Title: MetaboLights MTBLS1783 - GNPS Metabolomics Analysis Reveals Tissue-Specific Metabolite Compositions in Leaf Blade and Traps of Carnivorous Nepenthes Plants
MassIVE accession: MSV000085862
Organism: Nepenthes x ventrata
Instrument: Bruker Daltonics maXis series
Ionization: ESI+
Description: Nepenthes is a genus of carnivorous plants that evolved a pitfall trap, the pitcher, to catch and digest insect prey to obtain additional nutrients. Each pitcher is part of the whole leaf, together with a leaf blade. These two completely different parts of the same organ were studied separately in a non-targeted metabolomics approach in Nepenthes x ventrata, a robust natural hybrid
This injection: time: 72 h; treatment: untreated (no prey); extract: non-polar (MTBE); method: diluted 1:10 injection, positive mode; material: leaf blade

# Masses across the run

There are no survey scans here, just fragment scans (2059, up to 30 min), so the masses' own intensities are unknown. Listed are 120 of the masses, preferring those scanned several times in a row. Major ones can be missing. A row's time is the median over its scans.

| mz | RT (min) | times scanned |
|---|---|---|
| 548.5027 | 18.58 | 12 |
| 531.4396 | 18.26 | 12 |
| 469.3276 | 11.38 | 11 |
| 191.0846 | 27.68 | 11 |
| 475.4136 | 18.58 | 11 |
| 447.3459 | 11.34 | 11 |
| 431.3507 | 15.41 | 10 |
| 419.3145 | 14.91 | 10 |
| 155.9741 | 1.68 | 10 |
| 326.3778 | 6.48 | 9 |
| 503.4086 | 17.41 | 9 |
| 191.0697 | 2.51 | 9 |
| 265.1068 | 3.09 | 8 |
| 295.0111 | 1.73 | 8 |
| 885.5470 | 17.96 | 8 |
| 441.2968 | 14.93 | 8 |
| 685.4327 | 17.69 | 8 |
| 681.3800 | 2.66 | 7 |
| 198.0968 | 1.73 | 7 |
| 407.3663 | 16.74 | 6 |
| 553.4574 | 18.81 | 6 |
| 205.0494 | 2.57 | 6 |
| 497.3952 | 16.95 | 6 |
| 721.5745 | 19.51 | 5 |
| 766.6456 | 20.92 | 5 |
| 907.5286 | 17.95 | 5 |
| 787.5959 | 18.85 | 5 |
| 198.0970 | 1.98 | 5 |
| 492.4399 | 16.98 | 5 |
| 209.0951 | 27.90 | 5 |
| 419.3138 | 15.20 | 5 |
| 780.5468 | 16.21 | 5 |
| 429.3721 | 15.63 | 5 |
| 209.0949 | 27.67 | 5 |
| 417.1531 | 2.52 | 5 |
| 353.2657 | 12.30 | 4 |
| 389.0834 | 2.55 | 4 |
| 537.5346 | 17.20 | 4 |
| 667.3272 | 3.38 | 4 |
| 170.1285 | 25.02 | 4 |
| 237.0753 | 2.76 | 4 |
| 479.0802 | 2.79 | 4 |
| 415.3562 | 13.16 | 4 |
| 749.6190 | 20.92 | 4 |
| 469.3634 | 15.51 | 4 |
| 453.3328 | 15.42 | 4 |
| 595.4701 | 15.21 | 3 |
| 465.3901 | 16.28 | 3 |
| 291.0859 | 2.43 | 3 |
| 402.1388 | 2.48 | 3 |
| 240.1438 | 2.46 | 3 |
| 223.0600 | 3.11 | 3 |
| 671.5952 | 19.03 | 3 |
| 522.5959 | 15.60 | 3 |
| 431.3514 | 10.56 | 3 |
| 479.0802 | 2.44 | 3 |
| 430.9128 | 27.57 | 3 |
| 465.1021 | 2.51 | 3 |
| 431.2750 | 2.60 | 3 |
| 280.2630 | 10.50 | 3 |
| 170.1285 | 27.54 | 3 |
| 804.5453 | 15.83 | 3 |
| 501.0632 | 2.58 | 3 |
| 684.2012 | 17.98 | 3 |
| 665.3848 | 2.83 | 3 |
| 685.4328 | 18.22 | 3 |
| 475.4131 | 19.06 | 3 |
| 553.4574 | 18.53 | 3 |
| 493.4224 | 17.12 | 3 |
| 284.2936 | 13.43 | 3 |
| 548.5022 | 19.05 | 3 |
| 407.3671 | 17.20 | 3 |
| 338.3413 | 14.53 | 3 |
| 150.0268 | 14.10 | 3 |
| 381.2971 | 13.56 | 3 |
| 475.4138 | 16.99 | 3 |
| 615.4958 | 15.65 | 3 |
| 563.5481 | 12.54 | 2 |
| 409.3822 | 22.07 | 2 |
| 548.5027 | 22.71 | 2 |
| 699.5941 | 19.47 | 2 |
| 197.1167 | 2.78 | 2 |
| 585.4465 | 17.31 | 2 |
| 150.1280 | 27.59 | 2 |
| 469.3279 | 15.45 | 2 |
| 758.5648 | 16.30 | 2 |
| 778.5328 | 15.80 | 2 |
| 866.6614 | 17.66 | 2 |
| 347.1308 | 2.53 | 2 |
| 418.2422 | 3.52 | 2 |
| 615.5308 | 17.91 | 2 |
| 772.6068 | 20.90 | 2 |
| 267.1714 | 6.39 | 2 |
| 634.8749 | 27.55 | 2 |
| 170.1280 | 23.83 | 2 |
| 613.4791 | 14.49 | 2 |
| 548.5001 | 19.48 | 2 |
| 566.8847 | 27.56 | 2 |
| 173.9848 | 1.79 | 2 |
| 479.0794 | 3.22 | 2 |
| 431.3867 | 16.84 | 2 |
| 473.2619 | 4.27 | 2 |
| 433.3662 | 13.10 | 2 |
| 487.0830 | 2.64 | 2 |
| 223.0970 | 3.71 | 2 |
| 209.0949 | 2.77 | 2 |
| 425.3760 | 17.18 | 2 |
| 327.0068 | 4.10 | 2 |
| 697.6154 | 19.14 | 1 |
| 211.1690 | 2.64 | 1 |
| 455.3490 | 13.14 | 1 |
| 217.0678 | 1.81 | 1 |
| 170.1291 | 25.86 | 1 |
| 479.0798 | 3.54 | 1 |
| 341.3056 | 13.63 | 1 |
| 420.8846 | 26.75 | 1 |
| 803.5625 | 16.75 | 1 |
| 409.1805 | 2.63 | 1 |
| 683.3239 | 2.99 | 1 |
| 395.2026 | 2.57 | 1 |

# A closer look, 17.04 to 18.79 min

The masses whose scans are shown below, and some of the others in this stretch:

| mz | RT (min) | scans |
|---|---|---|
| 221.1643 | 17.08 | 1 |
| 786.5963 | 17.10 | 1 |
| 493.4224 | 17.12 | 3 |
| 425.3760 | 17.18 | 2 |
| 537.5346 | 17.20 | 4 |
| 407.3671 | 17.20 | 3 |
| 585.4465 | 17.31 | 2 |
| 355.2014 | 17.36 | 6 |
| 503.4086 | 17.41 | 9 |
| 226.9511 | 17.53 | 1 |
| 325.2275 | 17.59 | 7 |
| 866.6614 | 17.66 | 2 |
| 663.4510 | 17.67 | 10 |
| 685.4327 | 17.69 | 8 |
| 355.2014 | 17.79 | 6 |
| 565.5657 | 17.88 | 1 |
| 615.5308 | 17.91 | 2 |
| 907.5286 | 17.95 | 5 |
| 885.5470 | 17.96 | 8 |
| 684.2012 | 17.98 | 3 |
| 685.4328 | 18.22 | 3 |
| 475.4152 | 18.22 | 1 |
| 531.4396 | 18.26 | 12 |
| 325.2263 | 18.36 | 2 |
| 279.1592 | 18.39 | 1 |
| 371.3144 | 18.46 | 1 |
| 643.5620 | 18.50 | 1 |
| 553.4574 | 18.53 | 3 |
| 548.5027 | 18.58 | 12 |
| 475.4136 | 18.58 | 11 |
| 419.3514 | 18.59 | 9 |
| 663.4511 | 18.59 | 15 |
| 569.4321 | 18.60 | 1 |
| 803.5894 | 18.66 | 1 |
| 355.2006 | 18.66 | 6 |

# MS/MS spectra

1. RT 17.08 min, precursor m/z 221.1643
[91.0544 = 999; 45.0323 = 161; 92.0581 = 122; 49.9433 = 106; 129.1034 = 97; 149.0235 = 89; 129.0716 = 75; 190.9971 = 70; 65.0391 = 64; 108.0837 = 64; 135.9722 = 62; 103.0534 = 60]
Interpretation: Composition C13H21N2O+; not identified further. A better scan would help confirm this.
Annotated peaks: 45.0323 C2H5O+; 65.0391 C5H5+; 91.0544 C7H7+; 103.0534 C8H7+

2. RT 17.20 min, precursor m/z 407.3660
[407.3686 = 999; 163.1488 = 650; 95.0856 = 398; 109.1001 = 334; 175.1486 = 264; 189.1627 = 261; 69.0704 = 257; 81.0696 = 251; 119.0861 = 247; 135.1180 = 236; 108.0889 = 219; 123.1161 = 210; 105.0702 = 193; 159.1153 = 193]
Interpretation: Tentative composition C30H47+.
Annotated peaks: 69.0704 C5H9+; 81.0696 C6H9+; 95.0856 C7H11+; 105.0702 C8H9+; 109.1001 C8H13+; 119.0861 C9H11+; 123.1161 C9H15+; 159.1153 C12H15+; 163.1488 C12H19+; 175.1486 C13H19+; 189.1627 C14H21+; 407.3686 precursor

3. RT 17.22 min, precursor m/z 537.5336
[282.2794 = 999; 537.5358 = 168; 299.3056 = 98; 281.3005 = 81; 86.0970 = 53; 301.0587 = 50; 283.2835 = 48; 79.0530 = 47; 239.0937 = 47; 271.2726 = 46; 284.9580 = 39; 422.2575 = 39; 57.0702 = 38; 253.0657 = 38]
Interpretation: Tentatively N-[2-(hexadecanoylamino)ethyl]hexadecanamide, CCCCCCCCCCCCCCCC(=O)NCCNC(=O)CCCCCCCCCCCCCCC or a related isomer (C34H68N2O2, [M+H]+). Class: Fatty Acyls.
Annotated peaks: 79.0530 C6H7+; 86.0970 C5H12N+; 271.2726 C16H35N2O+; 282.2794 C18H36NO+; 299.3056 C18H39N2O+; 537.5358 precursor

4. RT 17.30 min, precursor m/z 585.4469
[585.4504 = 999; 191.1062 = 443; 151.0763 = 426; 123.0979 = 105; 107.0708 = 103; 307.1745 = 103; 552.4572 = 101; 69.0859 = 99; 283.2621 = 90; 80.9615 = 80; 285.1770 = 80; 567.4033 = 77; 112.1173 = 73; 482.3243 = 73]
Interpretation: By mass alone: 151.0763 C9H11O2+, 107.0708 C4H11O3+.

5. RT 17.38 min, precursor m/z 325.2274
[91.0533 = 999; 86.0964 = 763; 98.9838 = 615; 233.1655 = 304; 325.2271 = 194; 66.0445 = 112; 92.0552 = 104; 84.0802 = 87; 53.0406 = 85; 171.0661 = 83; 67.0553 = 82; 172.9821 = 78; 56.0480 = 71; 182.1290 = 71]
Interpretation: [M]+ of C21H29N2O, probably Denatonium, CC[N+](CC)(CC(=O)Nc1c(C)cccc1C)Cc1ccccc1. Class: Carboxylic acids and derivatives.
Possible structures for C21H29N2O [M]+ (probability): Denatonium, CC[N+](CC)(CC(=O)Nc1c(C)cccc1C)Cc1ccccc1, p=87%; other, p=13%
Annotated peaks: 67.0553 C5H7+; 84.0802 C5H10N+; 86.0964 C5H12N+; 91.0533 C7H7+ benzyl/tropylium; 233.1655 C14H21N2O+ (loss of C7H8); 325.2271 precursor

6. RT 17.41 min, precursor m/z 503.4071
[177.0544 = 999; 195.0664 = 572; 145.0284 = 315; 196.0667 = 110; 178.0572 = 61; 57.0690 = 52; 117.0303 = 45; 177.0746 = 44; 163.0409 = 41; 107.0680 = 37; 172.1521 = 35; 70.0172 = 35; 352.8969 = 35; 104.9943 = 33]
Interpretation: Tentative composition C32H55O4+. A better scan would help confirm this.
Annotated peaks: 57.0690 C4H9+; 145.0284 C9H5O2+; 177.0544 C10H9O3+

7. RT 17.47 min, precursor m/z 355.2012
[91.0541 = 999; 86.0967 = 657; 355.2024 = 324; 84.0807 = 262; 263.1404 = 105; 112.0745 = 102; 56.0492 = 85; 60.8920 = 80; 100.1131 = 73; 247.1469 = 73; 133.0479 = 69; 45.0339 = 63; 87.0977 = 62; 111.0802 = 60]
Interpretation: Tentative composition C21H27N2O3+. A better scan would help confirm this.
Annotated peaks: 45.0339 C2H5O+; 56.0492 C3H6N+; 84.0807 C5H10N+; 86.0967 C5H12N+; 91.0541 C7H7+; 100.1131 C6H14N+; 111.0802 C7H11O+; 112.0745 C6H10NO+; 247.1469 C19H19+; 263.1404 C14H19N2O3+ (loss of C7H8); 355.2024 precursor

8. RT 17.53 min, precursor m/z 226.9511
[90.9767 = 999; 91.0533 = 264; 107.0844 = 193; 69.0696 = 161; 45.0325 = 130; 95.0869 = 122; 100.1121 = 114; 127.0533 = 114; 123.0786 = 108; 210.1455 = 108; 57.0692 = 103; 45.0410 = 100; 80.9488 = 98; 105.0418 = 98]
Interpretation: Unknown.

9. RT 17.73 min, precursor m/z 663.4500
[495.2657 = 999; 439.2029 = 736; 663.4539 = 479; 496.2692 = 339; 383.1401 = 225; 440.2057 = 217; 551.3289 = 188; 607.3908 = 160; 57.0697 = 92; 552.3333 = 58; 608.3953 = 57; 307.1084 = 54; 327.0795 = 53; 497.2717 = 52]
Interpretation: Tris(2,4-di-tert-butylphenyl)phosphate, C42H63O4P, [M+H]+, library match (level 2). SMILES CC(C)(C)c1ccc(OP(=O)(Oc2ccc(C(C)(C)C)cc2C(C)(C)C)Oc2ccc(C(C)(C)C)cc2C(C)(C)C)c(C(C)(C)C)c1. Class: Organic acids and derivatives > Organic phosphoric acids and derivatives.
Annotated peaks: 383.1401 C22H24O4P+; 439.2029 C26H32O4P+; 495.2657 C30H40O4P+; 551.3289 C34H48O4P+; 607.3908 C38H56O4P+ (loss of C4H8); 663.4539 precursor

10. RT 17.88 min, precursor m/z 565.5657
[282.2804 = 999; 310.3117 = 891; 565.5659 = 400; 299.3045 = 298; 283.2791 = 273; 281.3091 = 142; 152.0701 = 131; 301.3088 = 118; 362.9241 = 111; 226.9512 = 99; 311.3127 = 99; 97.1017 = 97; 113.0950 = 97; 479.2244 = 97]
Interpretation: Tentative composition C36H73N2O2+.
Possible structures for C36H72N2O2 [M+H]+ (probability): N-[2-(hexadecanoylamino)ethyl]octadecanamide, CCCCCCCCCCCCCCCCCC(=O)NCCNC(=O)CCCCCCCCCCCCCCC, p=21%; N-[4-(hexadecanoylamino)butyl]hexadecanamide, CCCCCCCCCCCCCCCC(=O)NCCCCNC(=O)CCCCCCCCCCCCCCC, p=7%; other, p=72%
Annotated peaks: 97.1017 C7H13+; 113.0950 C7H13O+; 282.2804 C18H36NO+; 299.3045 C18H39N2O+; 301.3088 C19H41O2+; 310.3117 C20H40NO+; 565.5659 precursor

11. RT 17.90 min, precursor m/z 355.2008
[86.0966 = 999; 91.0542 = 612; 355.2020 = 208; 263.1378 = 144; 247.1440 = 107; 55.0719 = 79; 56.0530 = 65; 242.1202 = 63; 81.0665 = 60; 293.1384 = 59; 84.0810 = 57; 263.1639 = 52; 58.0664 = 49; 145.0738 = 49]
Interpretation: Formula candidates: C21H27N2O3+, score 0.61. Top candidate: [M+H]+ of C21H26N2O3. Assuming C21H27N2O3+: assigned ions: 263.1639 C16H23O3+, 263.1378 C14H19N2O3+, 247.1440 C14H19N2O2+, 91.0542 C7H7+, 86.0966 C5H12N+, 84.0810 C5H10N+.

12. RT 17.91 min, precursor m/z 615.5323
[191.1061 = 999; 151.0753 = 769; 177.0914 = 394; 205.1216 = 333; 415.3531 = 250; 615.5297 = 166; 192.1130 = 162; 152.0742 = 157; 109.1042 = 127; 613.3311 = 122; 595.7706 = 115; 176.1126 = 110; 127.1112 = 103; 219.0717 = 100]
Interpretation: Tentative composition C40H71O4+.
Annotated peaks: 127.1112 C8H15O+; 151.0753 C9H11O2+; 177.0914 C11H13O2+; 191.1061 C12H15O2+; 192.1130 C12H16O2+•; 205.1216 C13H17O2+; 415.3531 C28H47O2+; 615.5297 precursor

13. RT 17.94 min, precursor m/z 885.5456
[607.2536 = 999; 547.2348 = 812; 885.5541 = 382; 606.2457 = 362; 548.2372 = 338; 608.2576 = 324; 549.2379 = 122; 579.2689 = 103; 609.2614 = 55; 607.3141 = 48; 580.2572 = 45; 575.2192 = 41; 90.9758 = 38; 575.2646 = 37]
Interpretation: Ion C55H73N4O6+, likely [M+H]+ of C55H72N4O6; structure open. Class: Tetrapyrroles and derivatives.
Annotated peaks: 547.2348 C33H31N4O4+; 575.2192 C35H31N2O6+; 579.2689 C37H39O6+; 606.2457 C35H34N4O6+•; 607.2536 C35H35N4O6+; 607.3141 C38H43N2O5+; 885.5541 precursor

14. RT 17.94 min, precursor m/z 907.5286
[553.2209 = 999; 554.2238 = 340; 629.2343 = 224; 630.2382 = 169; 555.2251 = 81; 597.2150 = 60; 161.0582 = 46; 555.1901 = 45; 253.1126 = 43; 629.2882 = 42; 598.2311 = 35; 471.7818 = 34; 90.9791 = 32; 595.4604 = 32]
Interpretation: Appears at about the same time as scan 13, and together they fit one molecule, C55H72N4O6, as [M+H]+ there and [M+Na]+ here. So this ion is probably C55H72N4NaO6+.
Possible structures for C55H72N4O6 [M+Na]+ (probability): Pheophytin-b, C=Cc1c(C)c2cc3nc(c4c5[nH]c(cc6nc(cc1[nH]2)C(C=O)=C6CC)c(C)c5C(=O)C4C(=O)OC)C(CCC(=O)OCC=C(C)CCCC(C)CCCC(C)CCCC(C)C)C3C, p=12%; other, p=88%
Annotated peaks: 253.1126 C7H17N4O6+

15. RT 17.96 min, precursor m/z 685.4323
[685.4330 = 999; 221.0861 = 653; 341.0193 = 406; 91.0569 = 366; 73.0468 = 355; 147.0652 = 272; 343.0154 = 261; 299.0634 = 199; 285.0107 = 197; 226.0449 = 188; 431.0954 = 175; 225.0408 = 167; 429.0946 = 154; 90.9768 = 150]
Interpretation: Composition C42H63NaO4P+; not identified further. Another ion of the same compound would help confirm this.

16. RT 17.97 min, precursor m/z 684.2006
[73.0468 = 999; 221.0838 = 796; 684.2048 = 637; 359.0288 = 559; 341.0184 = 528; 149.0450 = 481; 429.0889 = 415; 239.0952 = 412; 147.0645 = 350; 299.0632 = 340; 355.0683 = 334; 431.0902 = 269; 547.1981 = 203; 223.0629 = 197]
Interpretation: Likely siloxane background ion.

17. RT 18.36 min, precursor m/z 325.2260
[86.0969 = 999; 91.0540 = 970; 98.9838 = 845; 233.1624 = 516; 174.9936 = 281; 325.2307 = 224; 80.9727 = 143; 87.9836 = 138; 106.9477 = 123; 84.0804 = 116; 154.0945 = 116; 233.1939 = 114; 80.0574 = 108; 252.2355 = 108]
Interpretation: Composition C21H29N2O+; not identified further. A better scan would help confirm this. Some main peaks are unassigned, so the spectrum may be mixed.

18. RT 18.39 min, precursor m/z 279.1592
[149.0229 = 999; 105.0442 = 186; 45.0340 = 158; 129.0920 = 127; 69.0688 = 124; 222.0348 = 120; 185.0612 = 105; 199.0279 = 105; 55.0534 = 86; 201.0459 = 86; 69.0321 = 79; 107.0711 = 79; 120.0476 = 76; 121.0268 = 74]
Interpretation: Ion C16H23O4+, likely [M+H]+ of C16H22O4; structure open. Class: Benzene and substituted derivatives.
Possible structures for C16H22O4 [M+H]+ (probability): Dibutyl phthalate, CCCCOC(=O)c1ccccc1C(=O)OCCCC, p=19%; 2-O-butan-2-yl 1-O-butyl benzene-1,2-dicarboxylate, CCCCOC(=O)c1ccccc1C(=O)OC(C)CC, p=3%; other, p=78%
Annotated peaks: 45.0340 C2H5O+; 55.0534 C4H7+; 69.0321 C4H5O+; 69.0688 C5H9+; 107.0711 C4H11O3+; 129.0920 C7H13O2+; 149.0229 C8H5O3+

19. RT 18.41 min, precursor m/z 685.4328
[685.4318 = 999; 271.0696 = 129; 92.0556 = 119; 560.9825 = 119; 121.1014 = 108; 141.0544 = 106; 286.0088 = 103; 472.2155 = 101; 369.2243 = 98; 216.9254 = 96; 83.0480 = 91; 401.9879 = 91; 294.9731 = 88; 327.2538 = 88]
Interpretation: Composition C42H63NaO4P+; not identified further. Another ion of the same compound would help confirm this.

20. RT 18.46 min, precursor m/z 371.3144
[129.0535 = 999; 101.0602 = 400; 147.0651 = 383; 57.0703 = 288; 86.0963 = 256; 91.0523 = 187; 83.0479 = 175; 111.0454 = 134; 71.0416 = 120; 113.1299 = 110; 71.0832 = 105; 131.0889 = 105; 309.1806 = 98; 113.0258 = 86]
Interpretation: By mass alone: 101.0602 C5H9O2+, 86.0963 C5H12N+, 57.0703 C4H9+. Possible markers: 86.0963 (leucine or isoleucine immonium).

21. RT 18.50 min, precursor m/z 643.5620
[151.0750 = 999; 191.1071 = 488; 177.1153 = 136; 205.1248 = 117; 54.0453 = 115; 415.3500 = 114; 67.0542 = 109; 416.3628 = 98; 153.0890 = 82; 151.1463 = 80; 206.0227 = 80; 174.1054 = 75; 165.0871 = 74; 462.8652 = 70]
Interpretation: Tentative composition C42H75O4+.
Annotated peaks: 67.0542 C5H7+; 151.0750 C9H11O2+; 191.1071 C12H15O2+

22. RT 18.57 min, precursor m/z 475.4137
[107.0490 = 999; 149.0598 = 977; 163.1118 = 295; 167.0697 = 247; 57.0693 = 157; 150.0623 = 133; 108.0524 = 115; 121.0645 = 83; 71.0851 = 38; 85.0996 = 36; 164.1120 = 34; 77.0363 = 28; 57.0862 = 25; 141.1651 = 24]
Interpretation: Tentatively octadecyl 3-(3-tert-butyl-4-hydroxyphenyl)propanoate, CCCCCCCCCCCCCCCCCCOC(=O)CCc1ccc(O)c(C(C)(C)C)c1 or a related isomer (C31H54O3, [M+H]+). Class: Fatty Acyls.
Annotated peaks: 57.0693 C4H9+; 107.0490 C7H7O+; 121.0645 C8H9O+; 149.0598 C9H9O2+; 163.1118 C11H15O+; 167.0697 C9H11O3+

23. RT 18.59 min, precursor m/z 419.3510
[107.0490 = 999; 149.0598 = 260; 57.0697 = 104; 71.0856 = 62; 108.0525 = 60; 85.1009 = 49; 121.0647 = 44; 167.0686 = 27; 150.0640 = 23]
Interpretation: Ion C27H47O3+, likely [M+H]+ of C27H46O3; structure open. Class: Fatty Acyls.
Possible structures for C27H46O3 [M+H]+ (probability): octadecyl 3-(4-hydroxyphenyl)propanoate, CCCCCCCCCCCCCCCCCCOC(=O)CCc1ccc(O)cc1, p=29%; other, p=71%
Annotated peaks: 57.0697 C4H9+; 71.0856 C5H11+; 85.1009 C6H13+; 107.0490 C7H7O+; 121.0647 C8H9O+; 149.0598 C9H9O2+

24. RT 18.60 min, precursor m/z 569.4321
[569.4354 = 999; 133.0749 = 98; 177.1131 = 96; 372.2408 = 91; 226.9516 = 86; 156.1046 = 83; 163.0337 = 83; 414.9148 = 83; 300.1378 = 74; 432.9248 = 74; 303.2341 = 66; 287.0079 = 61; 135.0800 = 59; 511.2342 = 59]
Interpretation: Composition C35H62KO3+; not identified further. Another ion of the same compound would help confirm this.

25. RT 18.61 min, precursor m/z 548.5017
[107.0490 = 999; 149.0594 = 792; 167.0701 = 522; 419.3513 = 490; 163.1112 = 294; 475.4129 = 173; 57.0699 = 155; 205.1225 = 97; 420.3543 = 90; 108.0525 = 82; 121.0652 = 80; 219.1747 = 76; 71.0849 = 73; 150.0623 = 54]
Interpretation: [M+NH4]+ of C35H62O3; probably Irganox 1076, CCCCCCCCCCCCCCCCCCOC(=O)CCc1cc(C(C)(C)C)c(O)c(C(C)(C)C)c1 or a near isomer. Class: Fatty Acyls.
Annotated peaks: 57.0699 C4H9+; 71.0849 C5H11+; 107.0490 C7H7O+; 121.0652 C8H9O+; 149.0594 C9H9O2+; 163.1112 C11H15O+; 167.0701 C9H11O3+; 205.1225 C13H17O2+; 219.1747 C15H23O+; 419.3513 C27H47O3+; 475.4129 C31H55O3+ (loss of C4H11N)

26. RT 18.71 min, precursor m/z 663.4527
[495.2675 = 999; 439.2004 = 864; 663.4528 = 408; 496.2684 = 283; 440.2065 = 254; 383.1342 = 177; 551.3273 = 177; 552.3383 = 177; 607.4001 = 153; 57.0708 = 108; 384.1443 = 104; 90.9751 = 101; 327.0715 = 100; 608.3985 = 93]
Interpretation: Tentatively Tris(2,4-di-tert-butylphenyl)phosphate, CC(C)(C)c1ccc(OP(=O)(Oc2ccc(C(C)(C)C)cc2C(C)(C)C)Oc2ccc(C(C)(C)C)cc2C(C)(C)C)c(C(C)(C)C)c1 (C42H63O4P, [M+H]+).
Possible structures for C42H63O4P [M+H]+ (probability): Tris(2,4-di-tert-butylphenyl)phosphate, CC(C)(C)c1ccc(OP(=O)(Oc2ccc(C(C)(C)C)cc2C(C)(C)C)Oc2ccc(C(C)(C)C)cc2C(C)(C)C)c(C(C)(C)C)c1, p=52%; tris(2,6-ditert-butylphenyl) phosphate, CC(C)(C)c1cccc(C(C)(C)C)c1OP(=O)(Oc1c(C(C)(C)C)cccc1C(C)(C)C)Oc1c(C(C)(C)C)cccc1C(C)(C)C, p=6%; tris(2,5-ditert-butylphenyl) phosphate, CC(C)(C)c1ccc(C(C)(C)C)c(OP(=O)(Oc2cc(C(C)(C)C)ccc2C(C)(C)C)Oc2cc(C(C)(C)C)ccc2C(C)(C)C)c1, p=5%; tris(3,5-ditert-butylphenyl) phosphate, CC(C)(C)c1cc(OP(=O)(Oc2cc(C(C)(C)C)cc(C(C)(C)C)c2)Oc2cc(C(C)(C)C)cc(C(C)(C)C)c2)cc(C(C)(C)C)c1, p=4%; tris(3,4-ditert-butylphenyl) phosphate, CC(C)(C)c1ccc(OP(=O)(Oc2ccc(C(C)(C)C)c(C(C)(C)C)c2)Oc2ccc(C(C)(C)C)c(C(C)(C)C)c2)cc1C(C)(C)C, p=3%; other, p=30%
Annotated peaks: 57.0708 C4H9+; 439.2004 C26H32O4P+; 495.2675 C30H40O4P+; 551.3273 C34H48O4P+; 552.3383 C34H49O4P+•; 663.4528 precursor

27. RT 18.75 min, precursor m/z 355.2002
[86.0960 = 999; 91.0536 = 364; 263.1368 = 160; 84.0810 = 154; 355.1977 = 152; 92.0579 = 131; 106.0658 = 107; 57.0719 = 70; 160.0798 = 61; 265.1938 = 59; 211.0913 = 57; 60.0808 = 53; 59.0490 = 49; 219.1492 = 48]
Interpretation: Tentative composition C21H27N2O3+. A better scan would help confirm this.
Annotated peaks: 59.0490 C3H7O+; 60.0808 C3H10N+; 84.0810 C5H10N+; 86.0960 C5H12N+; 91.0536 C7H7+; 106.0658 C7H8N+; 219.1492 C13H19N2O+; 263.1368 C14H19N2O3+ (loss of C7H8); 265.1938 C20H25+ (loss of CH2N2O3); 355.1977 precursor

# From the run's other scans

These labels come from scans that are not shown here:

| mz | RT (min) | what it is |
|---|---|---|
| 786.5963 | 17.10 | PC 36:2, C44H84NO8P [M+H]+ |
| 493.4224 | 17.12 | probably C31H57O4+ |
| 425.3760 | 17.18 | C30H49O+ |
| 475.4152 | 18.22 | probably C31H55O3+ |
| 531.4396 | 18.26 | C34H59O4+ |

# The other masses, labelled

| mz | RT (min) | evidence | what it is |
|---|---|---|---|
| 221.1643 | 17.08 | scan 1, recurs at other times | probably C13H21N2O+ (perhaps background, or a peak's tail) |
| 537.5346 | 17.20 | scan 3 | tentatively N-[2-(hexadecanoylamino)ethyl]hexadecanamide or an isomer, C34H68N2O2 [M+H]+, usually a lab contaminant |
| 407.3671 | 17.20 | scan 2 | tentatively C30H47+ |
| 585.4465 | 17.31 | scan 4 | no label |
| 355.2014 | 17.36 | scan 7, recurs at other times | tentatively C21H27N2O3+ (perhaps background, or a peak's tail) |
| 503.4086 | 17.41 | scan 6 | tentatively C32H55O4+ |
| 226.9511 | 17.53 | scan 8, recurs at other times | no label (perhaps background, or a peak's tail) |
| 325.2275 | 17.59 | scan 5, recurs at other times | likely Denatonium, C21H29N2O [M]+, usually a lab contaminant (perhaps background, or a peak's tail) |
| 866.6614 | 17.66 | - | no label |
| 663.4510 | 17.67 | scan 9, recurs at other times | putatively Tris(2,4-di-tert-butylphenyl)phosphate, C42H63O4P [M+H]+, usually a lab contaminant (perhaps background, or a peak's tail) |
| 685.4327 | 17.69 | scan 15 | probably C42H63NaO4P+ |
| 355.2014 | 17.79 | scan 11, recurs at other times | no label (perhaps background, or a peak's tail) |
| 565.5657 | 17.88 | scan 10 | tentatively C36H73N2O2+ |
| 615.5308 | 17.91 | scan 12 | tentatively C40H71O4+ |
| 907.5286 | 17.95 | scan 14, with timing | probably [M+Na]+ of the molecule that gives 885.5470 (C55H72N4O6) |
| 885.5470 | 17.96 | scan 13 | probably C55H72N4O6 [M+H]+ |
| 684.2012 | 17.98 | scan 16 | probably a siloxane background ion |
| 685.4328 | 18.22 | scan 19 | probably C42H63NaO4P+ |
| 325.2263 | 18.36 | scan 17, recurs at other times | probably C21H29N2O+ (the spectrum may be mixed) (perhaps background, or a peak's tail) |
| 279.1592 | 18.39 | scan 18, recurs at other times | probably C16H22O4 [M+H]+ (perhaps background, or a peak's tail) |
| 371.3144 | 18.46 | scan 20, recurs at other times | no label (perhaps background, or a peak's tail) |
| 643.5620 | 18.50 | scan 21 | tentatively C42H75O4+ |
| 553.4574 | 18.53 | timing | probably [M+Na]+ of the molecule that gives 548.5027 (likely Irganox 1076 or an isomer), usually a lab contaminant |
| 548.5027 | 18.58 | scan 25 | likely Irganox 1076 or an isomer, C35H62O3 [M+NH4]+, usually a lab contaminant |
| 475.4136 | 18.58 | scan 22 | tentatively octadecyl 3-(3-tert-butyl-4-hydroxyphenyl)propanoate or an isomer, C31H54O3 [M+H]+, usually a lab contaminant |
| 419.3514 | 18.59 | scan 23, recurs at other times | probably C27H46O3 [M+H]+ (perhaps background, or a peak's tail) |
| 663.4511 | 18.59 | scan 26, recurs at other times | tentatively Tris(2,4-di-tert-butylphenyl)phosphate, C42H63O4P [M+H]+, usually a lab contaminant (perhaps background, or a peak's tail) |
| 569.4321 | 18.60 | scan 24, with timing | probably [M+K]+ of the molecule that gives 548.5027 (likely Irganox 1076 or an isomer), usually a lab contaminant |
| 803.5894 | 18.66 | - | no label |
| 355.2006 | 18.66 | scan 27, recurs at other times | tentatively C21H27N2O3+ (perhaps background, or a peak's tail) |

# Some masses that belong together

- At 17.96 min, 2 masses probably come from one molecule, C55H72N4O6: 885.5470 [M+H]+ and 907.5286 [M+Na]+.
- At 18.58 min, 3 masses probably come from one molecule, likely Irganox 1076 or an isomer (C35H62O3), usually a lab contaminant: 548.5027 [M+NH4]+, 553.4574 [M+Na]+ and 569.4321 [M+K]+.